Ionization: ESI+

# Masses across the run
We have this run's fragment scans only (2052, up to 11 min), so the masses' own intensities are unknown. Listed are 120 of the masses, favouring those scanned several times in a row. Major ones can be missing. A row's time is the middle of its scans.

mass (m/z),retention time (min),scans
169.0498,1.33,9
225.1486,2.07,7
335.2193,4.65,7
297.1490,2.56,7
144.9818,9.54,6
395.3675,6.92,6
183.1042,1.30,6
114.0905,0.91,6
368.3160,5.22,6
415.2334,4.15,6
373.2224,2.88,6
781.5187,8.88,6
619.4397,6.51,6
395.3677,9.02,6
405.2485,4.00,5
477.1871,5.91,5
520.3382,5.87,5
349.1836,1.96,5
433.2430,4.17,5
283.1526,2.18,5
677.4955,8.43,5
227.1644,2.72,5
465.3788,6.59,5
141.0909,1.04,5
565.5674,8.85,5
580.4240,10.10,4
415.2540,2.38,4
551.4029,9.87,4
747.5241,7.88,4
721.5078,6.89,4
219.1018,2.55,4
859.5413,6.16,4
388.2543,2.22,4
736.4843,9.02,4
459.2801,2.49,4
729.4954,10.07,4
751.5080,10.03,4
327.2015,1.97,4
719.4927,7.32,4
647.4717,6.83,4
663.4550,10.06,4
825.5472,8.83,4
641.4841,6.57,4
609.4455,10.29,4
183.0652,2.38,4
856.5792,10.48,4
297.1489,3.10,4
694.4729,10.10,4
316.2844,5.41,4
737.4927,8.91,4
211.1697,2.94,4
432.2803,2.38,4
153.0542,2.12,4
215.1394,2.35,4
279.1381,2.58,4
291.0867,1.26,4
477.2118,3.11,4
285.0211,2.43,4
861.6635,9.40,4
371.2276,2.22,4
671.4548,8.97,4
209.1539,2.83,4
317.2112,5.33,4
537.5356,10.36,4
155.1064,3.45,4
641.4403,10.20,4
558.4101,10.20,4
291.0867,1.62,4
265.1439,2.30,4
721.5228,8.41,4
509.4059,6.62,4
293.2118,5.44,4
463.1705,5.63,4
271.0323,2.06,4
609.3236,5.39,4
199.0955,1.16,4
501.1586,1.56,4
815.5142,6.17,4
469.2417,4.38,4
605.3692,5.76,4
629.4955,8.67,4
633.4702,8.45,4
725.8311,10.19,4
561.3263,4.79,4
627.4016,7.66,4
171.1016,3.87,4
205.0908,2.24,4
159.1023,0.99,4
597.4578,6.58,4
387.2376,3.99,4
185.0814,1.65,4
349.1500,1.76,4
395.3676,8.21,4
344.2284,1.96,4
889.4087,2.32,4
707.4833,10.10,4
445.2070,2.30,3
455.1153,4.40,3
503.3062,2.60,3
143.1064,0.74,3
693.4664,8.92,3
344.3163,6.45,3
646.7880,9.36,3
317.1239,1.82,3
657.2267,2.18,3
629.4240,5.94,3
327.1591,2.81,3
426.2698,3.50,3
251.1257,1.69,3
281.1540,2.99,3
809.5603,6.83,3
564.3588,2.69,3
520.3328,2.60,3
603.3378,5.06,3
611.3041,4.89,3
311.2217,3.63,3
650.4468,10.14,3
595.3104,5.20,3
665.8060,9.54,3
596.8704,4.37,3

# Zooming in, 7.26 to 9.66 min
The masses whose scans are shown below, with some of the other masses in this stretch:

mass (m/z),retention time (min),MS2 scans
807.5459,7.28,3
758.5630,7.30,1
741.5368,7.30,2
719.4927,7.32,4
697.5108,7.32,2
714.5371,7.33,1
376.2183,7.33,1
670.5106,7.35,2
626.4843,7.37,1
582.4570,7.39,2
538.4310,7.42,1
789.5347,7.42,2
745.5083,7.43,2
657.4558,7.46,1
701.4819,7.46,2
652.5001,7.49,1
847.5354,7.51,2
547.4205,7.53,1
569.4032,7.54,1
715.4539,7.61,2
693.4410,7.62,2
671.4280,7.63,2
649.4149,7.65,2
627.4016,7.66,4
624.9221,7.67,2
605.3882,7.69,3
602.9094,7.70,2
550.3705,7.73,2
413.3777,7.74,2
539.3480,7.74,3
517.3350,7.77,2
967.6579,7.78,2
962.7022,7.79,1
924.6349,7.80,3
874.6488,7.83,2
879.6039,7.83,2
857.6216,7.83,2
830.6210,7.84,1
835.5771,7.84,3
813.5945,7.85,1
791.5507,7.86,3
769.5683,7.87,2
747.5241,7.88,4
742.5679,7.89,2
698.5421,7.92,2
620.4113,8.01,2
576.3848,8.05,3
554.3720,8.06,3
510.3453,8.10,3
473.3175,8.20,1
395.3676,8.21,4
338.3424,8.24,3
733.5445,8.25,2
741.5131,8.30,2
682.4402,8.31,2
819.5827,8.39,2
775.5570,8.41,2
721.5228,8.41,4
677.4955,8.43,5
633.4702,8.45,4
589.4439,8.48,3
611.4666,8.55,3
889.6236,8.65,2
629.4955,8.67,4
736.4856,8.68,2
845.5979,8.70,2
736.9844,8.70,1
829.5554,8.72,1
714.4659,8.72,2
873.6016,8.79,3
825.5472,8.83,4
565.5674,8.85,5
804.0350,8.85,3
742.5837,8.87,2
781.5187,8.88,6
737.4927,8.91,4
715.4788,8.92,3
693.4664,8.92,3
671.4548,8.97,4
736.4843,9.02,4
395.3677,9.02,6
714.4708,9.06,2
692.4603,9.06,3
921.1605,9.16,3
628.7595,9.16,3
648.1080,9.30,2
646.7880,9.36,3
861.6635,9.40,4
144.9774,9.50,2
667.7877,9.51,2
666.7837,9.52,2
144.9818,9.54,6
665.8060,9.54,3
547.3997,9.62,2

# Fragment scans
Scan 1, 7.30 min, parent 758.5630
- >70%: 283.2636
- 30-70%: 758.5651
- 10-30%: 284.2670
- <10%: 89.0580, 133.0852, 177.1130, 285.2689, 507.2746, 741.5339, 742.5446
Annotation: Ion formula probably C38H80NO13+. This ion alone may not settle the call. Estimated probability 0.78.
Assigned peaks: m/z 133.0852 C6H13O3+; m/z 283.2636 C18H35O2+; m/z 741.5339 C38H77O13+; m/z 758.5651 C38H80NO13+ (precursor)

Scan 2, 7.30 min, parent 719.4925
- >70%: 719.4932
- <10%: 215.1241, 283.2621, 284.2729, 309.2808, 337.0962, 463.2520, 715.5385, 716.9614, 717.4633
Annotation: Ion formula probably C36H72NaO12+. This scan alone may not settle the call.

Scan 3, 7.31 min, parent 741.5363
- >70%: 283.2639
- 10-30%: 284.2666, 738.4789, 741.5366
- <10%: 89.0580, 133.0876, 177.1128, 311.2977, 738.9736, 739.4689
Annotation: Tentatively CCCCCCCCCCCCCCCC(=O)OCCOCCOCCOCCOCCOCCOCCOCCOCCOCCOCCO or a related isomer (C38H76O13, [M+H]+). This scan alone may not settle the call. Estimated probability 0.70.
Assigned peaks: m/z 177.1128 C8H17O4+; m/z 283.2639 C18H35O2+; m/z 741.5366 C38H77O13+ (precursor)

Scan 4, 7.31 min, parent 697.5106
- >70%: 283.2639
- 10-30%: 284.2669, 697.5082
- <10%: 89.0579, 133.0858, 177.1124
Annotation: Tentatively CCCCCCCCCCCCCCCC(=O)OCCOCCOCCOCCOCCOCCOCCOCCOCCOCCO or a related isomer (C36H72O12, [M+H]+). Estimated probability 0.64. Likely class: Fatty Acyls.
Assigned peaks: m/z 133.0858 C6H13O3+; m/z 177.1124 C8H17O4+; m/z 283.2639 C18H35O2+; m/z 697.5082 C36H73O12+ (precursor)

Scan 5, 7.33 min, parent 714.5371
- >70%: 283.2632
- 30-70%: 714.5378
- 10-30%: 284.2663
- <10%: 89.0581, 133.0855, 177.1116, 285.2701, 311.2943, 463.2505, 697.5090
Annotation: Elutes with scan 4, and together they fit one molecule, C36H72O12, as [M+H]+ there and [M+NH4]+ here. [M+NH4]+ of C36H72O12; probably CCCCCCCCCCCCCCCC(=O)OCCOCCOCCOCCOCCOCCOCCOCCOCCOCCO or a near isomer. Estimated probability 0.73. Likely class: Fatty Acyls.
Assigned peaks: m/z 133.0855 C6H13O3+; m/z 283.2632 C18H35O2+; m/z 697.5090 C36H73O12+; m/z 714.5378 C36H76NO12+ (precursor)

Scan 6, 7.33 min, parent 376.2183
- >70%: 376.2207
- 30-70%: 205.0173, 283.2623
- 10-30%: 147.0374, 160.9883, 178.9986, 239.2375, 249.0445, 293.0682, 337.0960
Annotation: No annotation.

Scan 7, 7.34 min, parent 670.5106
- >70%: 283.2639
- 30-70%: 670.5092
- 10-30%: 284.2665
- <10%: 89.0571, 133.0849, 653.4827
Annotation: Ion formula probably C34H72NO11+. This ion alone may not settle the call. Estimated probability 0.68.
Assigned peaks: m/z 133.0849 C6H13O3+; m/z 283.2639 C18H35O2+; m/z 653.4827 C34H69O11+; m/z 670.5092 C34H72NO11+ (precursor)

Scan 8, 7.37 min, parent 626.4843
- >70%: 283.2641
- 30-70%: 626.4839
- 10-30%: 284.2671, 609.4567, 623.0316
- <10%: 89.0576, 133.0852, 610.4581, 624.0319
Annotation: [M+NH4]+ of C32H64O10; probably CCCCCCCCCCCCCCCC(=O)OCCOCCOCCOCCOCCOCCOCCOCCO or a near isomer. Estimated probability 0.70. Likely class: Fatty Acyls.
Assigned peaks: m/z 133.0852 C6H13O3+; m/z 283.2641 C18H35O2+; m/z 609.4567 C32H65O10+; m/z 626.4839 C32H68NO10+ (precursor)

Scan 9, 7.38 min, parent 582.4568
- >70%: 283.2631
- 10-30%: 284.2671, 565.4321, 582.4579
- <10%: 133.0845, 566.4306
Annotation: [M+NH4]+ of C30H60O9; probably CCCCCCCCCCCCCCCC(=O)OCCOCCOCCOCCOCCOCCOCCO or a near isomer. Estimated probability 0.75. Likely class: Fatty Acyls.
Assigned peaks: m/z 283.2631 C18H35O2+; m/z 565.4321 C30H61O9+; m/z 582.4579 C30H64NO9+ (precursor)

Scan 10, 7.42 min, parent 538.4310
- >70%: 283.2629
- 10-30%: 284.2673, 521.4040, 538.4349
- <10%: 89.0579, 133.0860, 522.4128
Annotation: [M+NH4]+ of C28H56O8; probably CCCCCCCCCCCCCCCC(=O)OCCOCCOCCOCCOCCOCCO or a near isomer. Estimated probability 0.72. Likely class: Fatty Acyls.
Assigned peaks: m/z 283.2629 C18H35O2+; m/z 521.4040 C28H57O8+; m/z 538.4349 C28H60NO8+ (precursor)

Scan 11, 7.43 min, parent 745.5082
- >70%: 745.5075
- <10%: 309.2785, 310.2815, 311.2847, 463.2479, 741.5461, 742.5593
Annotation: Composition C38H74NaO12+; not identified further. This scan alone may not settle the call.

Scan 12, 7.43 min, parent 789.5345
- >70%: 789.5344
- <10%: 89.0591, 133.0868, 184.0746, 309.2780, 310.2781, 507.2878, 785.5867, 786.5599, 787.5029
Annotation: By mass alone: 89.0591 C4H9O2+.

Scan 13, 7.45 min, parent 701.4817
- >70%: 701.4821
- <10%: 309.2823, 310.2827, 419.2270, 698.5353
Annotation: Ion formula probably C36H70NaO11+. This scan alone may not settle the call.

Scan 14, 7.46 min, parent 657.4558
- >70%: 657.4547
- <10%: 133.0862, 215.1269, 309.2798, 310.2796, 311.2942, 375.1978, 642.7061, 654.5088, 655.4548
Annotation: Tentatively CCCCCCCCC=CCCCCCCCC(=O)OCCOCCOCCOCCOCCOCCOCCOCCO or a related isomer (C34H66O10, [M+Na]+). Estimated probability 0.67.
Assigned peaks: m/z 215.1269 C11H19O4+; m/z 309.2798 C20H37O2+; m/z 311.2942 C20H39O2+; m/z 375.1978 C16H32NaO8+; m/z 657.4547 C34H66NaO10+ (precursor)

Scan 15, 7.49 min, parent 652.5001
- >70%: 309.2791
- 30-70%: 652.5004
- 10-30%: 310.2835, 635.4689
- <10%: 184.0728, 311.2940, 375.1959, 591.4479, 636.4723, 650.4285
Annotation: Elutes with scan 14, and the two masses fit one molecule, C34H66O10, as [M+Na]+ there and [M+NH4]+ here. Tentatively CCCCCCCCC=CCCCCCCCC(=O)OCCOCCOCCOCCOCCOCCOCCOCCO or a related isomer (C34H66O10, [M+NH4]+). Estimated probability 0.58. Likely class: Fatty Acyls.
Assigned peaks: m/z 309.2791 C20H37O2+; m/z 311.2940 C20H39O2+; m/z 591.4479 C32H63O9+; m/z 652.5004 C34H70NO10+ (precursor)

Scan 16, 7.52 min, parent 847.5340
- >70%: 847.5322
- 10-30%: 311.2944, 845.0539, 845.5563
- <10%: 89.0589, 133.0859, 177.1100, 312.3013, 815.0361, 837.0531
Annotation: By mass alone: 133.0859 C6H13O3+, 89.0589 C4H9O2+.

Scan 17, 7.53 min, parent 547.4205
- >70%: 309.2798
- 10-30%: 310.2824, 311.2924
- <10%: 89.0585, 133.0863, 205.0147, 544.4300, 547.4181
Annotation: Tentatively CCCCCCCCC=CCCCCCCCC(=O)OCCOCCOCCOCCOCCOCCO or a related isomer (C30H58O8, [M+H]+). Estimated probability 0.54. Likely class: Fatty Acyls.
Assigned peaks: m/z 309.2798 C20H37O2+; m/z 547.4181 C30H59O8+ (precursor)

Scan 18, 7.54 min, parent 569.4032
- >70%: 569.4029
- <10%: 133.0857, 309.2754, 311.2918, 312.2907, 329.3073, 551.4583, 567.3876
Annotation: Comes out with scan 17, and the two masses fit one molecule, C30H58O8, as [M+H]+ there and [M+Na]+ here. The ion is then C30H58NaO8+.

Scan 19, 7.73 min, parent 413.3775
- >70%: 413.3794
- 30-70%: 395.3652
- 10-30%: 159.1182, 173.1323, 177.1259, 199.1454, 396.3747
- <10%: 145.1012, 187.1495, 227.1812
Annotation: Composition C29H49O+; not identified further. Estimated probability 0.99. Likely class: Steroids and steroid derivatives.
Assigned peaks: m/z 145.1012 C11H13+; m/z 173.1323 C13H17+; m/z 395.3652 C29H47+; m/z 396.3747 C29H48+•; m/z 413.3794 C29H49O+ (precursor)

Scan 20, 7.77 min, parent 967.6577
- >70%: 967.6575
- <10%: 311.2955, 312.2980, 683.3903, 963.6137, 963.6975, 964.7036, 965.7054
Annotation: Ion formula probably C48H96NaO17+. This ion alone may not settle the call.

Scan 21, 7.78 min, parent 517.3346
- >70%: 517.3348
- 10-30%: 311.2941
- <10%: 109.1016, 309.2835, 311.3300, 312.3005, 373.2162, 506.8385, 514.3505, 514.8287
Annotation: Ion formula probably C27H49O9+. This scan alone may not settle the call. Estimated probability 0.79.
Assigned peaks: m/z 109.1016 C8H13+; m/z 311.2941 C20H39O2+; m/z 311.3300 C21H43O+; m/z 517.3348 C27H49O9+ (precursor)

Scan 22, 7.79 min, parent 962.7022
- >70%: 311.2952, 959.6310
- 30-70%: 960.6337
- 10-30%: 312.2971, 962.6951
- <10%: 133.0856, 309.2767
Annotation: Ion formula probably C48H100NO17+. This ion alone may not settle the call. Much of the strong signal is not assigned to this ion.

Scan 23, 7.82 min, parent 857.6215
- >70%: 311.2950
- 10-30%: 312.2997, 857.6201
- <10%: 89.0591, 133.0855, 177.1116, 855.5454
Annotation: C44H89O15+; most likely C44H88O15 as [M+H]+. No structure assigned. Estimated probability 0.71.
Assigned peaks: m/z 133.0855 C6H13O3+; m/z 311.2950 C20H39O2+; m/z 857.6201 C44H89O15+ (precursor)
Candidates for C44H88O15 [M+H]+, with the chance of each: CCCCCCCCCCCCCCCCCC(=O)OCCOCCOCCOCCOCCOCCOCCOCCOCCOCCOCCOCCOCCO (in silico) (0.18); none of these (0.82)

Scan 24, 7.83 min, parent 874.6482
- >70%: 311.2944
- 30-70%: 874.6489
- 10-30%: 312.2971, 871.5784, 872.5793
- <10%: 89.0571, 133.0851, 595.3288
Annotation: Elutes with scan 23, and together they fit one molecule, C44H88O15, as [M+H]+ there and [M+NH4]+ here. The ion is then C44H92NO15+.
Assigned peaks: m/z 133.0851 C6H13O3+; m/z 311.2944 C20H39O2+; m/z 874.6489 C44H92NO15+ (precursor)
Candidates for C44H88O15 [M+NH4]+, with the chance of each: CCCCCCCCCCCCCCCCCC(=O)OCCOCCOCCOCCOCCOCCOCCOCCOCCOCCOCCOCCOCCO (in silico) (0.19); none of these (0.81)

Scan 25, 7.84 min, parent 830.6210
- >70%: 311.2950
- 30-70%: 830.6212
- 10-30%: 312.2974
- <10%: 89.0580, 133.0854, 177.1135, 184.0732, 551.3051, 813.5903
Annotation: Tentatively CCCCCCCCCCCCCCCCCC(=O)OCCOCCOCCOCCOCCOCCOCCOCCOCCOCCOCCOCCO or a related isomer (C42H84O14, [M+NH4]+). This scan alone may not settle the call. Estimated probability 0.62.
Assigned peaks: m/z 133.0854 C6H13O3+; m/z 311.2950 C20H39O2+; m/z 813.5903 C42H85O14+; m/z 830.6212 C42H88NO14+ (precursor)

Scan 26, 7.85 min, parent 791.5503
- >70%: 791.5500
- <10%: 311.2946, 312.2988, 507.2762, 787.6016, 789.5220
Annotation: Ion formula probably C40H80NaO13+. This ion alone may not settle the call.

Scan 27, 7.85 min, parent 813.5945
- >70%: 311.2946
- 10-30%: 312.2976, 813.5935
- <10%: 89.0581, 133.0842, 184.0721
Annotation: Appears at about the same time as scan 25, and the two masses fit one molecule, C42H84O14, as [M+NH4]+ there and [M+H]+ here. Tentatively CCCCCCCCCCCCCCCCCC(=O)OCCOCCOCCOCCOCCOCCOCCOCCOCCOCCOCCOCCO or a related isomer (C42H84O14, [M+H]+). This scan alone may not settle the call. Estimated probability 0.54.
Assigned peaks: m/z 311.2946 C20H39O2+; m/z 813.5935 C42H85O14+ (precursor)

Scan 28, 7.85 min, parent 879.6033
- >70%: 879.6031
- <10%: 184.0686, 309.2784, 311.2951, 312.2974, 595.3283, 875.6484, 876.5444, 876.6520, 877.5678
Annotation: Comes out with scan 23, and the two masses fit one molecule, C44H88O15, as [M+H]+ there and [M+Na]+ here. The ion is then C44H88NaO15+.

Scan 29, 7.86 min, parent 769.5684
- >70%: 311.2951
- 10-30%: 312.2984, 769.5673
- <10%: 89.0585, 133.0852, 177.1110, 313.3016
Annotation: Tentatively CCCCCCCCCCCCCCCCCC(=O)OCCOCCOCCOCCOCCOCCOCCOCCOCCOCCOCCO or a related isomer (C40H80O13, [M+H]+). Estimated probability 0.67.
Assigned peaks: m/z 133.0852 C6H13O3+; m/z 311.2951 C20H39O2+; m/z 769.5673 C40H81O13+ (precursor)

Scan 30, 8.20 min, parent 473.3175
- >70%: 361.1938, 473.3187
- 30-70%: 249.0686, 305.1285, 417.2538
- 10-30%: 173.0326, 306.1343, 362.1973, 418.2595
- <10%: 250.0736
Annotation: C29H46O3P+; most likely C29H45O3P as [M+H]+. No structure assigned. Estimated probability 0.91. Likely class: Benzene and substituted derivatives.
Assigned peaks: m/z 305.1285 C17H22O3P+; m/z 361.1938 C21H30O3P+; m/z 417.2538 C25H38O3P+; m/z 473.3187 C29H46O3P+ (precursor)
Candidates for C29H45O3P [M+H]+, with the chance of each: CC(C)(C)c1ccc(OP(C)(=O)Oc2ccc(C(C)(C)C)cc2C(C)(C)C)c(C(C)(C)C)c1 (0.25); bis(2,4-ditert-butylphenyl) methyl phosphite, COP(Oc1ccc(C(C)(C)C)cc1C(C)(C)C)Oc1ccc(C(C)(C)C)cc1C(C)(C)C (0.14); Cc1cc(C(C)(C)C)c(OP(O)Oc2ccc(C(C)(C)C)cc2C(C)(C)C)c(C(C)(C)C)c1 (0.11); none of these (0.50)

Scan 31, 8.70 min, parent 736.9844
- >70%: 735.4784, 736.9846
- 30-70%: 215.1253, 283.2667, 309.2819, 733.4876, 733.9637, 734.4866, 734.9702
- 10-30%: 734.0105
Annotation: Not annotated.

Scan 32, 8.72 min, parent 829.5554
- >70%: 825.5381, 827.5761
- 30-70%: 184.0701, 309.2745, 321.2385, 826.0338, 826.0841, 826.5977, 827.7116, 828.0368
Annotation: No annotation.

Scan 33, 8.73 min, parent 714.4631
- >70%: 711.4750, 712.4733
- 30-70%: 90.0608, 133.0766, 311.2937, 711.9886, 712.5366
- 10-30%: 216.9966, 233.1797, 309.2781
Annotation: By mass alone: 133.0766 C8H9N2+.

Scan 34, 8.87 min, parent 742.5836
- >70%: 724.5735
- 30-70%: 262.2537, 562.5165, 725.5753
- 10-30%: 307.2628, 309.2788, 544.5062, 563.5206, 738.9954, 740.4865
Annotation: C42H80NO9+; most likely C42H79NO9 as [M+H]+. No structure assigned. Estimated probability 0.94. Likely class: Sphingolipids.
Assigned peaks: m/z 262.2537 C18H32N+; m/z 307.2628 C20H35O2+; m/z 309.2788 C20H37O2+; m/z 562.5165 C36H68NO3+; m/z 724.5735 C42H78NO8+

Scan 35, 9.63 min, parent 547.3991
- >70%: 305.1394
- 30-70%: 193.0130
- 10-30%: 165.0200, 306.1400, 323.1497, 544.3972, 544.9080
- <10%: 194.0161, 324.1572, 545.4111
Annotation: C33H55O6+; most likely C33H54O6 as [M+H]+. No structure assigned. Estimated probability 0.95. Likely class: Benzene and substituted derivatives.
Assigned peaks: m/z 193.0130 C9H5O5+; m/z 305.1394 C17H21O5+; m/z 323.1497 C17H23O6+

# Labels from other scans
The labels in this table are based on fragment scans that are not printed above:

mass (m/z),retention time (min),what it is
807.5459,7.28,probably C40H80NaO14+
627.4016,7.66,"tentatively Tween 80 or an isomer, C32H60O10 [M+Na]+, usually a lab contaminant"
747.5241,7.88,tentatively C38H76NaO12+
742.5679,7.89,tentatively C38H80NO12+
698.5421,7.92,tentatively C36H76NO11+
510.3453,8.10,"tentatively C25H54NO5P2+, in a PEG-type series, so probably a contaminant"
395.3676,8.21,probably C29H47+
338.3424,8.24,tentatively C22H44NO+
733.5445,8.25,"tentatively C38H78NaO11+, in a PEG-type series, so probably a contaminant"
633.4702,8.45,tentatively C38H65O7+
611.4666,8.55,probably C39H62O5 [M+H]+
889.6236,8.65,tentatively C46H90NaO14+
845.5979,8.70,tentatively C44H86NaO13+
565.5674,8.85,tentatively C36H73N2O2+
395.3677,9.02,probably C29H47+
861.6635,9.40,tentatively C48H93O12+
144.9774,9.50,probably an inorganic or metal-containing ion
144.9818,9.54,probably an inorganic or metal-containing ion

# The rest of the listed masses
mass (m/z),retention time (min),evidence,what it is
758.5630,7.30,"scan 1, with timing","probably [M+NH4]+ of the molecule that gives 741.5368 (C38H76O13), usually a lab contaminant"
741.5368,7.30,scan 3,"tentatively CCCCCCCCCCCCCCCC(=O)OCCOCCOCCOCCOCCOCCOCCOCCOCCOCCOCCO or an isomer, C38H76O13 [M+H]+, usually a lab contaminant"
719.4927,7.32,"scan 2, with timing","probably [M+Na]+ of the molecule that gives 714.5371 (C36H72O12), usually a lab contaminant"
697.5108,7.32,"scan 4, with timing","probably [M+H]+ of the molecule that gives 714.5371 (C36H72O12), usually a lab contaminant"
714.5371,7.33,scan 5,"likely CCCCCCCCCCCCCCCC(=O)OCCOCCOCCOCCOCCOCCOCCOCCOCCOCCO or an isomer, C36H72O12 [M+NH4]+, usually a lab contaminant"
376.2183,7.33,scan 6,unassigned
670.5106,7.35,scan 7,"tentatively C34H72NO11+, in a PEG-type series, so probably a contaminant"
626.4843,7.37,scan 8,"likely CCCCCCCCCCCCCCCC(=O)OCCOCCOCCOCCOCCOCCOCCOCCO or an isomer, C32H64O10 [M+NH4]+, usually a lab contaminant"
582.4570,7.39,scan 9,"likely CCCCCCCCCCCCCCCC(=O)OCCOCCOCCOCCOCCOCCOCCO or an isomer, C30H60O9 [M+NH4]+, usually a lab contaminant"
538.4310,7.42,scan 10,"likely CCCCCCCCCCCCCCCC(=O)OCCOCCOCCOCCOCCOCCO or an isomer, C28H56O8 [M+NH4]+, usually a lab contaminant"
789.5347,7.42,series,"probably a PEG-type polymer or detergent, one of a series with steps of C2H4O"
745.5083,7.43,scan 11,"probably C38H74NaO12+, in a PEG-type series, so probably a contaminant"
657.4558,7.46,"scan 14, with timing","probably [M+Na]+ of the molecule that gives 652.5001 (C34H66O10), usually a lab contaminant"
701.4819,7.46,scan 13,"tentatively C36H70NaO11+, in a PEG-type series, so probably a contaminant"
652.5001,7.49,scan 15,"tentatively CCCCCCCCC=CCCCCCCCC(=O)OCCOCCOCCOCCOCCOCCOCCOCCO or an isomer, C34H66O10 [M+NH4]+, usually a lab contaminant"
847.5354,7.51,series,"probably a PEG-type polymer or detergent, one of a series with steps of C2H4O"
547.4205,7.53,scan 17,"tentatively CCCCCCCCC=CCCCCCCCC(=O)OCCOCCOCCOCCOCCOCCO or an isomer, C30H58O8 [M+H]+, usually a lab contaminant"
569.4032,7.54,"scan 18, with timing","probably [M+Na]+ of the molecule that gives 547.4205 (tentatively CCCCCCCCC=CCCCCCCCC(=O)OCCOCCOCCOCCOCCOCCO or an isomer), usually a lab contaminant"
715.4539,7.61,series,"probably a PEG-type polymer or detergent, one of a series with steps of C2H4O"
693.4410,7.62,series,"probably a PEG-type polymer or detergent, one of a series with steps of C2H4O"
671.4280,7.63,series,"probably a PEG-type polymer or detergent, one of a series with steps of C2H4O"
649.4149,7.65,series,"probably a PEG-type polymer or detergent, one of a series with steps of C2H4O"
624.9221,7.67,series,"probably a PEG-type polymer or detergent, one of a series with steps of C2H4O"
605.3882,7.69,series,"probably a PEG-type polymer or detergent, one of a series with steps of C2H4O"
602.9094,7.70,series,"probably a PEG-type polymer or detergent, one of a series with steps of C2H4O"
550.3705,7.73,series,"probably a PEG-type polymer or detergent, one of a series with steps of C2H4O"
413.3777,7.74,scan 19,C29H49O+
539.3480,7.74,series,"probably a PEG-type polymer or detergent, one of a series with steps of C2H4O"
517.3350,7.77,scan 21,"tentatively C27H49O9+, in a PEG-type series, so probably a contaminant"
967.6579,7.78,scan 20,tentatively C48H96NaO17+
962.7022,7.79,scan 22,tentatively C48H100NO17+ (the spectrum may be mixed)
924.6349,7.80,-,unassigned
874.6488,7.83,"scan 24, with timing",probably [M+NH4]+ of the molecule that gives 857.6216 (C44H88O15)
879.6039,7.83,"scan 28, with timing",probably [M+Na]+ of the molecule that gives 857.6216 (C44H88O15)
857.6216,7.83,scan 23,probably C44H88O15 [M+H]+
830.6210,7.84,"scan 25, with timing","probably [M+NH4]+ of the molecule that gives 813.5945 (C42H84O14), usually a lab contaminant"
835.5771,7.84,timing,"probably [M+Na]+ of the molecule that gives 813.5945 (C42H84O14), usually a lab contaminant"
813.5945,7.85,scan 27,"tentatively CCCCCCCCCCCCCCCCCC(=O)OCCOCCOCCOCCOCCOCCOCCOCCOCCOCCOCCOCCO or an isomer, C42H84O14 [M+H]+, usually a lab contaminant"
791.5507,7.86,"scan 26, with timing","probably [M+Na]+ of the molecule that gives 769.5683 (C40H80O13), usually a lab contaminant"
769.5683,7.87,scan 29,"tentatively CCCCCCCCCCCCCCCCCC(=O)OCCOCCOCCOCCOCCOCCOCCOCCOCCOCCOCCO or an isomer, C40H80O13 [M+H]+, usually a lab contaminant"
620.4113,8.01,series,"probably a PEG-type polymer or detergent, one of a series with steps of C2H4O"
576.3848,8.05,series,"probably a PEG-type polymer or detergent, one of a series with steps of C2H4O"
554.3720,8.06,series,"probably a PEG-type polymer or detergent, one of a series with steps of C2H4O"
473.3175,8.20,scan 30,probably C29H45O3P [M+H]+
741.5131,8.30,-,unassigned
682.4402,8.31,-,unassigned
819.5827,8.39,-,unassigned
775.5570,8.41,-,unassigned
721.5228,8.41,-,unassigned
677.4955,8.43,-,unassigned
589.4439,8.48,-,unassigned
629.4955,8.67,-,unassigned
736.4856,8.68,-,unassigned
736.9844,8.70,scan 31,unassigned
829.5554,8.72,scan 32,unassigned
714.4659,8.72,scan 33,unassigned
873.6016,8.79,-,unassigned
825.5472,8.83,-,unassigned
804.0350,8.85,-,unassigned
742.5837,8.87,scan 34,probably C42H79NO9 [M+H]+
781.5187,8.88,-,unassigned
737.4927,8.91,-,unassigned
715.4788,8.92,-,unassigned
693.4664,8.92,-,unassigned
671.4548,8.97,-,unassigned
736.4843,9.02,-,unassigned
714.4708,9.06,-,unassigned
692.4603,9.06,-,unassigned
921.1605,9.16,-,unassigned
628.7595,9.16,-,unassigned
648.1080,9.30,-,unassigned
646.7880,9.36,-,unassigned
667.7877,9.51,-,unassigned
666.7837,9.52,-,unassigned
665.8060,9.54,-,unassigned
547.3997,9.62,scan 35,probably C33H54O6 [M+H]+

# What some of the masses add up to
- At 7.30 min, 2 masses probably come from one molecule, tentatively CCCCCCCCCCCCCCCC(=O)OCCOCCOCCOCCOCCOCCOCCOCCOCCOCCOCCO or an isomer (C38H76O13), usually a lab contaminant: 741.5368 [M+H]+ and 758.5630 [M+NH4]+.
- At 7.33 min, 3 masses probably come from one molecule, likely CCCCCCCCCCCCCCCC(=O)OCCOCCOCCOCCOCCOCCOCCOCCOCCOCCO or an isomer (C36H72O12), usually a lab contaminant: 714.5371 [M+NH4]+, 697.5108 [M+H]+ and 719.4927 [M+Na]+.
- At 7.49 min, 2 masses probably come from one molecule, tentatively CCCCCCCCC=CCCCCCCCC(=O)OCCOCCOCCOCCOCCOCCOCCOCCO or an isomer (C34H66O10), usually a lab contaminant: 652.5001 [M+NH4]+ and 657.4558 [M+Na]+.
- At 7.53 min, 2 masses probably come from one molecule, tentatively CCCCCCCCC=CCCCCCCCC(=O)OCCOCCOCCOCCOCCOCCO or an isomer (C30H58O8), usually a lab contaminant: 547.4205 [M+H]+ and 569.4032 [M+Na]+.
- At 7.83 min, 3 masses probably come from one molecule, C44H88O15: 857.6216 [M+H]+, 879.6039 [M+Na]+ and 874.6488 [M+NH4]+.
- At 7.85 min, 3 masses probably come from one molecule, tentatively CCCCCCCCCCCCCCCCCC(=O)OCCOCCOCCOCCOCCOCCOCCOCCOCCOCCOCCOCCO or an isomer (C42H84O14), usually a lab contaminant: 813.5945 [M+H]+, 835.5771 [M+Na]+ and 830.6210 [M+NH4]+.
- At 7.87 min, 2 masses probably come from one molecule, tentatively CCCCCCCCCCCCCCCCCC(=O)OCCOCCOCCOCCOCCOCCOCCOCCOCCOCCOCCO or an isomer (C40H80O13), usually a lab contaminant: 769.5683 [M+H]+ and 791.5507 [M+Na]+.